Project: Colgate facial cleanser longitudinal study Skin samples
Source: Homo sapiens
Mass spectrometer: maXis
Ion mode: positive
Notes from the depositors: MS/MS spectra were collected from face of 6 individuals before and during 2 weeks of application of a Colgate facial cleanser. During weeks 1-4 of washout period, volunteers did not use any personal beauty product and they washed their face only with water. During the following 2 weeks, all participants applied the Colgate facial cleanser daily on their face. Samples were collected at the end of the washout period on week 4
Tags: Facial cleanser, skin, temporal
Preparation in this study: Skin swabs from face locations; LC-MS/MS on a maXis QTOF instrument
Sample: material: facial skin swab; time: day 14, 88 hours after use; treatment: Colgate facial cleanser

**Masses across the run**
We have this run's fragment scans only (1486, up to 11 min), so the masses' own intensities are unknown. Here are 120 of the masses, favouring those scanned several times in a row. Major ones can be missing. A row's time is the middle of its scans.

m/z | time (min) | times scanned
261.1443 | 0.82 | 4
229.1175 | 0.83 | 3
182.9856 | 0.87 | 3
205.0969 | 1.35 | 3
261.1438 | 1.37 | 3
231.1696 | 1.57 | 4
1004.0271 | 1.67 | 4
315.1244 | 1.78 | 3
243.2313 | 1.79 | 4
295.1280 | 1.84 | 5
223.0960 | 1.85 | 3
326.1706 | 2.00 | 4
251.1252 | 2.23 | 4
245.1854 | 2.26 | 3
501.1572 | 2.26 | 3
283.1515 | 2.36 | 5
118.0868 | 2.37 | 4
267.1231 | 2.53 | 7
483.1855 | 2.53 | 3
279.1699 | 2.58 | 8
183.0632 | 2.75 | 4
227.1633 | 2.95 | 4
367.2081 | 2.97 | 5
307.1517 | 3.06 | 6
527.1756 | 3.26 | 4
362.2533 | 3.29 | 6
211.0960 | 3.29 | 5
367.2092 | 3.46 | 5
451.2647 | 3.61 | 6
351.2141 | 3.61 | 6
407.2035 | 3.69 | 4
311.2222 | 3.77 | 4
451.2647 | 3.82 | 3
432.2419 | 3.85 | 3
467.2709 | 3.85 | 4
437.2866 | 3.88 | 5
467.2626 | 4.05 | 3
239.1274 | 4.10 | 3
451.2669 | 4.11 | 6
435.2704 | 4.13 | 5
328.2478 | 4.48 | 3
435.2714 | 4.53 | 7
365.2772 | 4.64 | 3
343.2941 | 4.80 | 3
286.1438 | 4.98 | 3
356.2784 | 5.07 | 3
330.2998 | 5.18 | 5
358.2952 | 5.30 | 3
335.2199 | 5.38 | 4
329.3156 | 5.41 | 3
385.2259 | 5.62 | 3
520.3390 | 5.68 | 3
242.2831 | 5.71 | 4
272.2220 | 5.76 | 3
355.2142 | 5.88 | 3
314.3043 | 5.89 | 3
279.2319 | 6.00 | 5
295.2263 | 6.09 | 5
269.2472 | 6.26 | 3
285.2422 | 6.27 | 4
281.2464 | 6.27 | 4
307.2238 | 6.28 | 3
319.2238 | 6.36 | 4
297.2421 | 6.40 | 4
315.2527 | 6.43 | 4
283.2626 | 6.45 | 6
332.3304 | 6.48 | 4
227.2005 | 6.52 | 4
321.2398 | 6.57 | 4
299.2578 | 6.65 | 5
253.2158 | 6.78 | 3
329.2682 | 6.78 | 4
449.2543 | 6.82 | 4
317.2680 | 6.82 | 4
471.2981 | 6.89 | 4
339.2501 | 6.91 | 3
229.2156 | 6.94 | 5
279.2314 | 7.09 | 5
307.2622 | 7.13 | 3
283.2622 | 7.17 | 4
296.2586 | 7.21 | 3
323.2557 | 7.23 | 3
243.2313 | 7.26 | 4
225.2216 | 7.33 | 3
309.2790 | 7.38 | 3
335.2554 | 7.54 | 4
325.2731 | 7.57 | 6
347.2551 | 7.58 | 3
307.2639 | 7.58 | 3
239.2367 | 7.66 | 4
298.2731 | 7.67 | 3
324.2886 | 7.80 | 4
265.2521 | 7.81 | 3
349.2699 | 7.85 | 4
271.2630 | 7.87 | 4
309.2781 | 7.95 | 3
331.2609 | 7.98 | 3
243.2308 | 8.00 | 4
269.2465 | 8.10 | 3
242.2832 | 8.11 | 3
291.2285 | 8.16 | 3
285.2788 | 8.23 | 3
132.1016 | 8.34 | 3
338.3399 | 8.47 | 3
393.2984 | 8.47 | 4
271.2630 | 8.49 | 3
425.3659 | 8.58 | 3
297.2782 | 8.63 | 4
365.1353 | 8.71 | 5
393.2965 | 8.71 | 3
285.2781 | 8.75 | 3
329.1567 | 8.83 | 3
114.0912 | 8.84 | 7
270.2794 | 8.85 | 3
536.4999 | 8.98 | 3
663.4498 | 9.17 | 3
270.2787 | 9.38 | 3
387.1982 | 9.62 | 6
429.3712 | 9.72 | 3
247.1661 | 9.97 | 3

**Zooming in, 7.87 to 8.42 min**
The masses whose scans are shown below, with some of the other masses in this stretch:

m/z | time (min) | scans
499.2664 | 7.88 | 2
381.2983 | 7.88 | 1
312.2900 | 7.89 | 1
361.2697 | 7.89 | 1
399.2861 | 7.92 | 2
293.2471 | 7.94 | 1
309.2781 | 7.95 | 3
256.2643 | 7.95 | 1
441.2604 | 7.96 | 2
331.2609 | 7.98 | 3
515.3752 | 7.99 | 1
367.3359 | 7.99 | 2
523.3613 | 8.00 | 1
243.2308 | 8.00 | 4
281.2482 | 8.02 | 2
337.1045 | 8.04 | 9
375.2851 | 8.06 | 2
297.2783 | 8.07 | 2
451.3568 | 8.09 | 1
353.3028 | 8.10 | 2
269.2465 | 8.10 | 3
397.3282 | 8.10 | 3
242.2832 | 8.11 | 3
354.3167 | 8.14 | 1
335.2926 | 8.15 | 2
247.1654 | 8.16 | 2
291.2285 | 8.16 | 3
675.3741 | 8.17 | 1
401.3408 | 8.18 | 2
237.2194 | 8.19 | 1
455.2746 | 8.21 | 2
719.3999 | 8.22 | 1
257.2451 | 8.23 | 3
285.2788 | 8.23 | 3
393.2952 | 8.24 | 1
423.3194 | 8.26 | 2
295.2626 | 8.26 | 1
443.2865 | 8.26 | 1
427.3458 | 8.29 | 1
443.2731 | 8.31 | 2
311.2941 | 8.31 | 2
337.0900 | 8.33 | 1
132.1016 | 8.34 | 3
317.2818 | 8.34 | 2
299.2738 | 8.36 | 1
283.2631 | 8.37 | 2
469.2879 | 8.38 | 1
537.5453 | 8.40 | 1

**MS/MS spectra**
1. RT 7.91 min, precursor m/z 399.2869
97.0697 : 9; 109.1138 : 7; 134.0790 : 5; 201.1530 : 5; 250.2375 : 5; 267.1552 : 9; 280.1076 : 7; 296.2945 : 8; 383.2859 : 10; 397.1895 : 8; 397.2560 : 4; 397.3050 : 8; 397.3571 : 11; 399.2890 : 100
Ion formula probably C24H40NaO3+. Another ion of the same compound would help confirm this.

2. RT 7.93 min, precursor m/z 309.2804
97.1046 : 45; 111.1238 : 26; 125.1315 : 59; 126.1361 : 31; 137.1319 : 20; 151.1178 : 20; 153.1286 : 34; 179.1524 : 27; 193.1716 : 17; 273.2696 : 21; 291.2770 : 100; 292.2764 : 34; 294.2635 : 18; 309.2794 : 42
The ion is C20H37O2+. A better scan would help confirm this. Much of the strong signal is not assigned to this ion.

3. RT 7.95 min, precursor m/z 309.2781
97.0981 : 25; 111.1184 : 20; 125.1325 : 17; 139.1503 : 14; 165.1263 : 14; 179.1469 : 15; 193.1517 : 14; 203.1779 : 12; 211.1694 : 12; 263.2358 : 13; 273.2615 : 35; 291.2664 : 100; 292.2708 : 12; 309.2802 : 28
Probably FA 20:2, C20H36O2, as [M+H]+.

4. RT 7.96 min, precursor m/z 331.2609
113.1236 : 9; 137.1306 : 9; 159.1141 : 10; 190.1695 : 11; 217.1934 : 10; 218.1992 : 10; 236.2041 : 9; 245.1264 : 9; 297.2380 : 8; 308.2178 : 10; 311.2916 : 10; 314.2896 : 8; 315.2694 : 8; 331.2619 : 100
Elutes with scan 3, and the two masses fit one molecule, C20H36O2, as [M+H]+ there and [M+Na]+ here. So this ion is probably C20H36NaO2+.

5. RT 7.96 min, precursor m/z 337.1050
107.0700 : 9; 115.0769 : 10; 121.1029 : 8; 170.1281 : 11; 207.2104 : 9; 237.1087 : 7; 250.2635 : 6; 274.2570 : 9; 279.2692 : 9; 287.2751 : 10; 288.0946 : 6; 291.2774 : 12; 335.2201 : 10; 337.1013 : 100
Ion formula probably C18H18NaO5+. A better scan would help confirm this.

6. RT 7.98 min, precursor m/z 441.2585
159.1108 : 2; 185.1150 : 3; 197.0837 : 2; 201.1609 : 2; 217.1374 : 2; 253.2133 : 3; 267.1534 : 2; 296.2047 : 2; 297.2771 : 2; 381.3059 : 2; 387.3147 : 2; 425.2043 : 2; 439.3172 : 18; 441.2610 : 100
Ion formula probably C25H38NaO5+. Another ion of the same compound would help confirm this.

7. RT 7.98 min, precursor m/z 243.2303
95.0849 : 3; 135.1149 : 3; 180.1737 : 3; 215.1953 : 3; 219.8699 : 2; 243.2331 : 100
The ion is C15H31O2+. A better scan would help confirm this.

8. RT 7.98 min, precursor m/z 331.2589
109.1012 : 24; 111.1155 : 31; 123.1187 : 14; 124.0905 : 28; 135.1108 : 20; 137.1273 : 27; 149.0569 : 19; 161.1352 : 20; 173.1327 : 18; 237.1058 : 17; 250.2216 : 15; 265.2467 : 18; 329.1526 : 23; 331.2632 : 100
Appears at about the same time as scan 3, and the two masses fit one molecule, C20H36O2, as [M+H]+ there and [M+Na]+ here. A weak lead: FA 18:2 ethyl ester, C20H36O2, [M+Na]+.

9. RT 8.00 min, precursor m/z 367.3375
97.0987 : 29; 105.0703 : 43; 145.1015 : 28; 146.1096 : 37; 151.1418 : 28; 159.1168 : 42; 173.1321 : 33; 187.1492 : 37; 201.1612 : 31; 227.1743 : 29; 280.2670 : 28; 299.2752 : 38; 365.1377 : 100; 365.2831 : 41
Precursor loses C5H8 to 299.2752. Fragments with one fitting formula: 173.1321 C13H17+, 159.1168 C12H15+, 145.1015 C11H13+, 105.0703 C8H9+. Formula: undetermined. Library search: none.

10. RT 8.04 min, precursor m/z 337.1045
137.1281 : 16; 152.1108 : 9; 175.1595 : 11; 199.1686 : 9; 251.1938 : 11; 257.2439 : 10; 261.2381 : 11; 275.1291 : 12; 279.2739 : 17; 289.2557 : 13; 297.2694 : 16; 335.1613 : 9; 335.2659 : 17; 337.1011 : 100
Ion formula probably C18H18NaO5+. A better scan would help confirm this.

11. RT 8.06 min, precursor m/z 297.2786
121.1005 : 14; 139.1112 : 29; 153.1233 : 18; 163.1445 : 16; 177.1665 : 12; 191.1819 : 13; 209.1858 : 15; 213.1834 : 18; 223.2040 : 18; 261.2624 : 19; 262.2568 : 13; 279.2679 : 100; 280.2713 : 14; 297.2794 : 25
The ion is C19H37O2+.
Assigned peaks:
  297.2794 C19H37O2+ (precursor)
  279.2679 C19H35O+ (H2O lost)
  223.2040 C15H27O+ (C4H10O lost)
  213.1834 C13H25O2+ (C6H12 lost)
  139.1112 C9H15O+
  121.1005 C9H13+

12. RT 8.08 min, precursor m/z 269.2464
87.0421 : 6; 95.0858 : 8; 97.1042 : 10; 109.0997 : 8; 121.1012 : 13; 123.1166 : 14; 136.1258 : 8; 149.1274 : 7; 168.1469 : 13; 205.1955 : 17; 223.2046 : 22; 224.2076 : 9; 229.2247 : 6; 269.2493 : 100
Probably FA 15:1 ethyl ester, C17H32O2, as [M+H]+.

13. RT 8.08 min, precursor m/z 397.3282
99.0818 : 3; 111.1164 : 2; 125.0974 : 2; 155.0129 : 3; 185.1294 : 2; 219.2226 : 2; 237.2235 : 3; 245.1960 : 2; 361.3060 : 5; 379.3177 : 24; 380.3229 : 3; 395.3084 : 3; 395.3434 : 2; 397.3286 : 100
The ion is C24H45O4+. A better scan would help confirm this.
Assigned peaks:
  397.3286 C24H45O4+ (precursor)
  379.3177 C24H43O3+ (H2O lost)
  111.1164 C8H15+

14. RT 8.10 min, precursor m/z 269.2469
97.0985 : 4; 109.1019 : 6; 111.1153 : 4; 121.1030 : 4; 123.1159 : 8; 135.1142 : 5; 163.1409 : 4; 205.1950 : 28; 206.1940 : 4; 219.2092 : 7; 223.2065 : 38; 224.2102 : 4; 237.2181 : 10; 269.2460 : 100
A weak lead: FA 15:1 ethyl ester, C17H32O2, [M+H]+.
Assigned peaks:
  269.2460 C17H33O2+ (precursor)
  223.2065 C15H27O+ (C2H6O lost)
  219.2092 C16H27+
  205.1950 C15H25+
  123.1159 C9H15+
  111.1153 C8H15+
  109.1019 C8H13+

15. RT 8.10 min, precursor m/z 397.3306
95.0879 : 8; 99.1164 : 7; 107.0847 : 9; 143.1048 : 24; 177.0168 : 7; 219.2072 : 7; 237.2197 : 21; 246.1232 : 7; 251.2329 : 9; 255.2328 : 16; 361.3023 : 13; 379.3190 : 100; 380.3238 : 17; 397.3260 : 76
Precursor loses H2O to 379.3190. Ranked ion formulas (unconfirmed): C24H45O4+, score 0.94. Top candidate: [M+H]+ of C24H44O4. Under C24H45O4+: fragment formulas: 379.3190 C24H43O3+, 255.2328 C16H31O2+, 237.2197 C16H29O+, 107.0847 C8H11+, 99.1164 C7H15+. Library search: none.

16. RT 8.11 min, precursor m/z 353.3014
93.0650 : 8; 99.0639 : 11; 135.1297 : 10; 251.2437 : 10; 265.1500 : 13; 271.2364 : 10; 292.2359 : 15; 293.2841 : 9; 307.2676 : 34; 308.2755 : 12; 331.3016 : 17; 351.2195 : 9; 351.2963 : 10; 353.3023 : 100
Ion formula probably C22H41O3+. A better scan would help confirm this. Much of the strong signal is not assigned to this ion.

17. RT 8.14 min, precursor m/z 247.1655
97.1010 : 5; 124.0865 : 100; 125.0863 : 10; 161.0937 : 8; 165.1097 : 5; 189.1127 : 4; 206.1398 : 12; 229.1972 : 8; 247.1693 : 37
Ion formula probably C12H19N6+.
Assigned peaks:
  206.1398 C10H16N5+ (C2H3N lost)
  189.1127 C10H13N4+ (C2H6N2 lost)
  124.0865 C6H10N3+
  97.1010 C7H13+

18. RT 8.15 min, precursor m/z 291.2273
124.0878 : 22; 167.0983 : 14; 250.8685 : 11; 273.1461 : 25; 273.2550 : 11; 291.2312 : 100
Comes out with scan 12, and the two masses fit one molecule, C17H32O2, as [M+H]+ there and [M+Na]+ here. So this ion is probably C17H32NaO2+.

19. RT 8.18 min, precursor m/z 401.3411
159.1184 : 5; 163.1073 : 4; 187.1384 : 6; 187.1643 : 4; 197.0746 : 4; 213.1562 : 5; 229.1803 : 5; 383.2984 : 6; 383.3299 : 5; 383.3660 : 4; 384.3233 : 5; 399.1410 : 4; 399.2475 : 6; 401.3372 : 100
Ion formula probably C27H45O2+.

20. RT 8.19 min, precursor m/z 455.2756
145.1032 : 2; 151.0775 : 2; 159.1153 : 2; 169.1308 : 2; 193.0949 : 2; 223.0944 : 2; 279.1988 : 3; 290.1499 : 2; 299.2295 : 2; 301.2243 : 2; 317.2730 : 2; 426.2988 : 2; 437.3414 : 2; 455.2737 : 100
Ion formula probably C26H40NaO5+. Another ion of the same compound would help confirm this.

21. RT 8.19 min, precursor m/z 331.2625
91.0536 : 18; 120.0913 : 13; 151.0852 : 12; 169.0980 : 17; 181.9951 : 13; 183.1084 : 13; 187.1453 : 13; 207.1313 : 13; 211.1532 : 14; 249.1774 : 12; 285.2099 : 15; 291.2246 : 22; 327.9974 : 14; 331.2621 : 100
This mass peaks at the same time as that of scan 3, and the two masses fit one molecule, C20H36O2, as [M+H]+ there and [M+Na]+ here. From this scan alone: Ion formula probably C22H35O2+. Much of the strong signal is not assigned to this ion.

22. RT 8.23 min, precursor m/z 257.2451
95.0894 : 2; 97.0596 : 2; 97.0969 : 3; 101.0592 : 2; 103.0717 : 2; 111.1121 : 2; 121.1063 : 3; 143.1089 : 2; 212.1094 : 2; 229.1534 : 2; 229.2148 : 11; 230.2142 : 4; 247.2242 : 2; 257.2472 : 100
The ion is C16H33O2+. A better scan would help confirm this.

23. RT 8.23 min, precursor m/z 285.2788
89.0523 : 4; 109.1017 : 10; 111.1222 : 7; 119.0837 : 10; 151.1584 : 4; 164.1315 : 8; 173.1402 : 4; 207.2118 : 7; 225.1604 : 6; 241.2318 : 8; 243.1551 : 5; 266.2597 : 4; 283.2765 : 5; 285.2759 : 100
Ion C18H37O2+, likely [M+H]+ of C18H36O2; structure open.

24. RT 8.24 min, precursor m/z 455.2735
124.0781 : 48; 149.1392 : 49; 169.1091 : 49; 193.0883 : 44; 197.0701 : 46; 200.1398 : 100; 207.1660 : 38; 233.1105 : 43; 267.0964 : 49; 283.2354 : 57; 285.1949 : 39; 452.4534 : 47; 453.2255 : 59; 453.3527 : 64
Ion formula probably C26H40NaO5+. Another ion of the same compound would help confirm this. Much of the strong signal is not assigned to this ion.

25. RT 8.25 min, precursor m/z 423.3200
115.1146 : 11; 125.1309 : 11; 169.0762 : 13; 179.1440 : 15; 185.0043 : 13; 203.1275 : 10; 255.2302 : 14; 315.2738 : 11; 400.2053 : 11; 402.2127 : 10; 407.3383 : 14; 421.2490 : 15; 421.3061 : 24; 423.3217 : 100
Ion formula probably C27H44NaO2+. Another ion of the same compound would help confirm this.

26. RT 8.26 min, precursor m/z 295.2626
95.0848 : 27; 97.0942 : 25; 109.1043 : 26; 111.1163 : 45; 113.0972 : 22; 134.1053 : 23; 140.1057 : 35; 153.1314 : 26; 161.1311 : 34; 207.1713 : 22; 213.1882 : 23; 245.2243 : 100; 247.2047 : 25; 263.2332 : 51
A weak lead: FA 18:2 methyl ester, C19H34O2, [M+H]+. Much of the strong signal is not assigned to this ion.

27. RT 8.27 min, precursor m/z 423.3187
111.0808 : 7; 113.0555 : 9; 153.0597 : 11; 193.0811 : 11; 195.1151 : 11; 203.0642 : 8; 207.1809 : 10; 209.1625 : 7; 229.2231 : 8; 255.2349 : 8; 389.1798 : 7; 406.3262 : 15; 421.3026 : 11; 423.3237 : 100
Ion formula probably C27H44NaO2+. Another ion of the same compound would help confirm this.

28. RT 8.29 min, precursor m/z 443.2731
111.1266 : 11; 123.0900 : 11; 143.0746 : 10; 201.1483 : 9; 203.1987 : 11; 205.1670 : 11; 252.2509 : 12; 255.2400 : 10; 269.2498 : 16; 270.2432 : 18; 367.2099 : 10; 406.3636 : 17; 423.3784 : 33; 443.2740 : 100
Ion formula probably C25H40NaO5+. Another ion of the same compound would help confirm this.

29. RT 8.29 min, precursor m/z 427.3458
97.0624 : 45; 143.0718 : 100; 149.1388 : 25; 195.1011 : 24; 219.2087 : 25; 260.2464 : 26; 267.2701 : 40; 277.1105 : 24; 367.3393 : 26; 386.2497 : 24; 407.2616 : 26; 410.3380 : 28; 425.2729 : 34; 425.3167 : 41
Fragments with one fitting formula: 149.1388 C5H17N4O+. Formula: undetermined. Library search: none.

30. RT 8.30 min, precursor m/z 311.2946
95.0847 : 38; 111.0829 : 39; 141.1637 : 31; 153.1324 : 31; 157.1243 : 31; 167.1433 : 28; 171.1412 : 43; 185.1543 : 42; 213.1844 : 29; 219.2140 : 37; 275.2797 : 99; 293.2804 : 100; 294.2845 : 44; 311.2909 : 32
The ion is C20H39O2+. Much of the strong signal is not assigned to this ion.

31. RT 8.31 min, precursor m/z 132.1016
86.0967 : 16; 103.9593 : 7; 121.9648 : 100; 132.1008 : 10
Ion C6H14NO2+, likely [M+H]+ of C6H13NO2; structure open. Much of the strong signal is not assigned to this ion.

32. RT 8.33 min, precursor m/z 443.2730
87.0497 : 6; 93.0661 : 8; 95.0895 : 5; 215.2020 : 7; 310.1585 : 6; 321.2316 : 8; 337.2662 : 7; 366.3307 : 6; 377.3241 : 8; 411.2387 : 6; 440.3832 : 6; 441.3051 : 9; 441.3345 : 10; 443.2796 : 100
Ion formula probably C25H40NaO5+. Another ion of the same compound would help confirm this.

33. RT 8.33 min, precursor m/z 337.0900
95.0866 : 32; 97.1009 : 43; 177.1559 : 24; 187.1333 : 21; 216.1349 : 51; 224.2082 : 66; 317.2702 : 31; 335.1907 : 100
Fragments with one fitting formula: 97.1009 C7H13+, 95.0866 C7H11+. Formula: undetermined. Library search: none.

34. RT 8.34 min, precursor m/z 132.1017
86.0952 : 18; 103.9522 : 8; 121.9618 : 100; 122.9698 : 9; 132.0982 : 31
The ion is C6H14NO2+. A better scan would help confirm this. Much of the strong signal is not assigned to this ion.

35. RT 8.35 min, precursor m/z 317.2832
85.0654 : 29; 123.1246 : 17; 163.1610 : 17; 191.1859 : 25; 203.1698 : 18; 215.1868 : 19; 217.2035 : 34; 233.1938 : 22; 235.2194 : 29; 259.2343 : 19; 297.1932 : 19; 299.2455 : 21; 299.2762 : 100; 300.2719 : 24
Fragments with one fitting formula: 85.0654 C5H9O+. Formula: undetermined. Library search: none.

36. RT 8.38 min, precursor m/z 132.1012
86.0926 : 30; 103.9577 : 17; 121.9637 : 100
Ion formula probably C6H14NO2+. A better scan would help confirm this. Much of the strong signal is not assigned to this ion.

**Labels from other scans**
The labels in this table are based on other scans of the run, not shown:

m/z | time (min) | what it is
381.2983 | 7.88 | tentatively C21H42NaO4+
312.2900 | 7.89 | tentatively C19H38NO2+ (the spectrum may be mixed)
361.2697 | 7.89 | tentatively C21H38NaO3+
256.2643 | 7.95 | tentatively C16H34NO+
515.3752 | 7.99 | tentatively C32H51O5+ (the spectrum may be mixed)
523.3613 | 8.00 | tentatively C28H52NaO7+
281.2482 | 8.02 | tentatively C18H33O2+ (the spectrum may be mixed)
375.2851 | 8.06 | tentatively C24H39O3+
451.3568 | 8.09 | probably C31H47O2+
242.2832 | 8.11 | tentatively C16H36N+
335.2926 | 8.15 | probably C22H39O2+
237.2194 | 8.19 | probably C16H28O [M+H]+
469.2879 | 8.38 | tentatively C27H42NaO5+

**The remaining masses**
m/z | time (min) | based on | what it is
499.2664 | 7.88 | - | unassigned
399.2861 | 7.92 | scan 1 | tentatively C24H40NaO3+
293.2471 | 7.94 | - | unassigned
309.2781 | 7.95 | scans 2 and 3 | likely FA 20:2, C20H36O2 [M+H]+
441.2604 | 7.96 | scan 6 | tentatively C25H38NaO5+
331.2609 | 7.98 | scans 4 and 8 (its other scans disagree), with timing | probably [M+Na]+ of the molecule that gives 309.2781 (likely FA 20:2)
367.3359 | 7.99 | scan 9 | unassigned
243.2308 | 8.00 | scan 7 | probably C15H31O2+
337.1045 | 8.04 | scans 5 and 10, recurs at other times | tentatively C18H18NaO5+ (perhaps background, or a peak's tail)
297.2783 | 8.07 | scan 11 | C19H37O2+
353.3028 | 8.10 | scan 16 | tentatively C22H41O3+ (the spectrum may be mixed)
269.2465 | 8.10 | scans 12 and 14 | likely FA 15:1 ethyl ester, C17H32O2 [M+H]+
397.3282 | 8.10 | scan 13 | probably C24H45O4+
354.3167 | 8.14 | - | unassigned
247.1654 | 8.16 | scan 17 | tentatively C12H19N6+
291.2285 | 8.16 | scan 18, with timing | probably [M+Na]+ of the molecule that gives 269.2465 (likely FA 15:1 ethyl ester)
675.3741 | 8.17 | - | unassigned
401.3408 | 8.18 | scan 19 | tentatively C27H45O2+
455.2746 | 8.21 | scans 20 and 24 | tentatively C26H40NaO5+
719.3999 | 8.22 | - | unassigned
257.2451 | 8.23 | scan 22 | probably C16H33O2+
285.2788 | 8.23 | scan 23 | probably C18H36O2 [M+H]+
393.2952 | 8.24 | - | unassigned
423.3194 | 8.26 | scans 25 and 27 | tentatively C27H44NaO2+
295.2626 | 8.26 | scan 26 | tentatively FA 18:2 methyl ester, C19H34O2 [M+H]+ (the spectrum may be mixed)
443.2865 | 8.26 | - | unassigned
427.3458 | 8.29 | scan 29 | unassigned
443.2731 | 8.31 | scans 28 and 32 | tentatively C25H40NaO5+
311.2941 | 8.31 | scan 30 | probably C20H39O2+ (the spectrum may be mixed)
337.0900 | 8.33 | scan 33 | unassigned
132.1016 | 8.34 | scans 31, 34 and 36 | probably C6H13NO2 [M+H]+ (the spectrum may be mixed)
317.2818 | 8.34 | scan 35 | unassigned
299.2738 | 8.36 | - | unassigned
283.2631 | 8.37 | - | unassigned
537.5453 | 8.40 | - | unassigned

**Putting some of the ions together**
- At 7.95 min, 2 masses probably come from one molecule, likely FA 20:2 (C20H36O2): 309.2781 [M+H]+ and 331.2609 [M+Na]+.
- At 8.10 min, 2 masses probably come from one molecule, likely FA 15:1 ethyl ester (C17H32O2): 269.2465 [M+H]+ and 291.2285 [M+Na]+.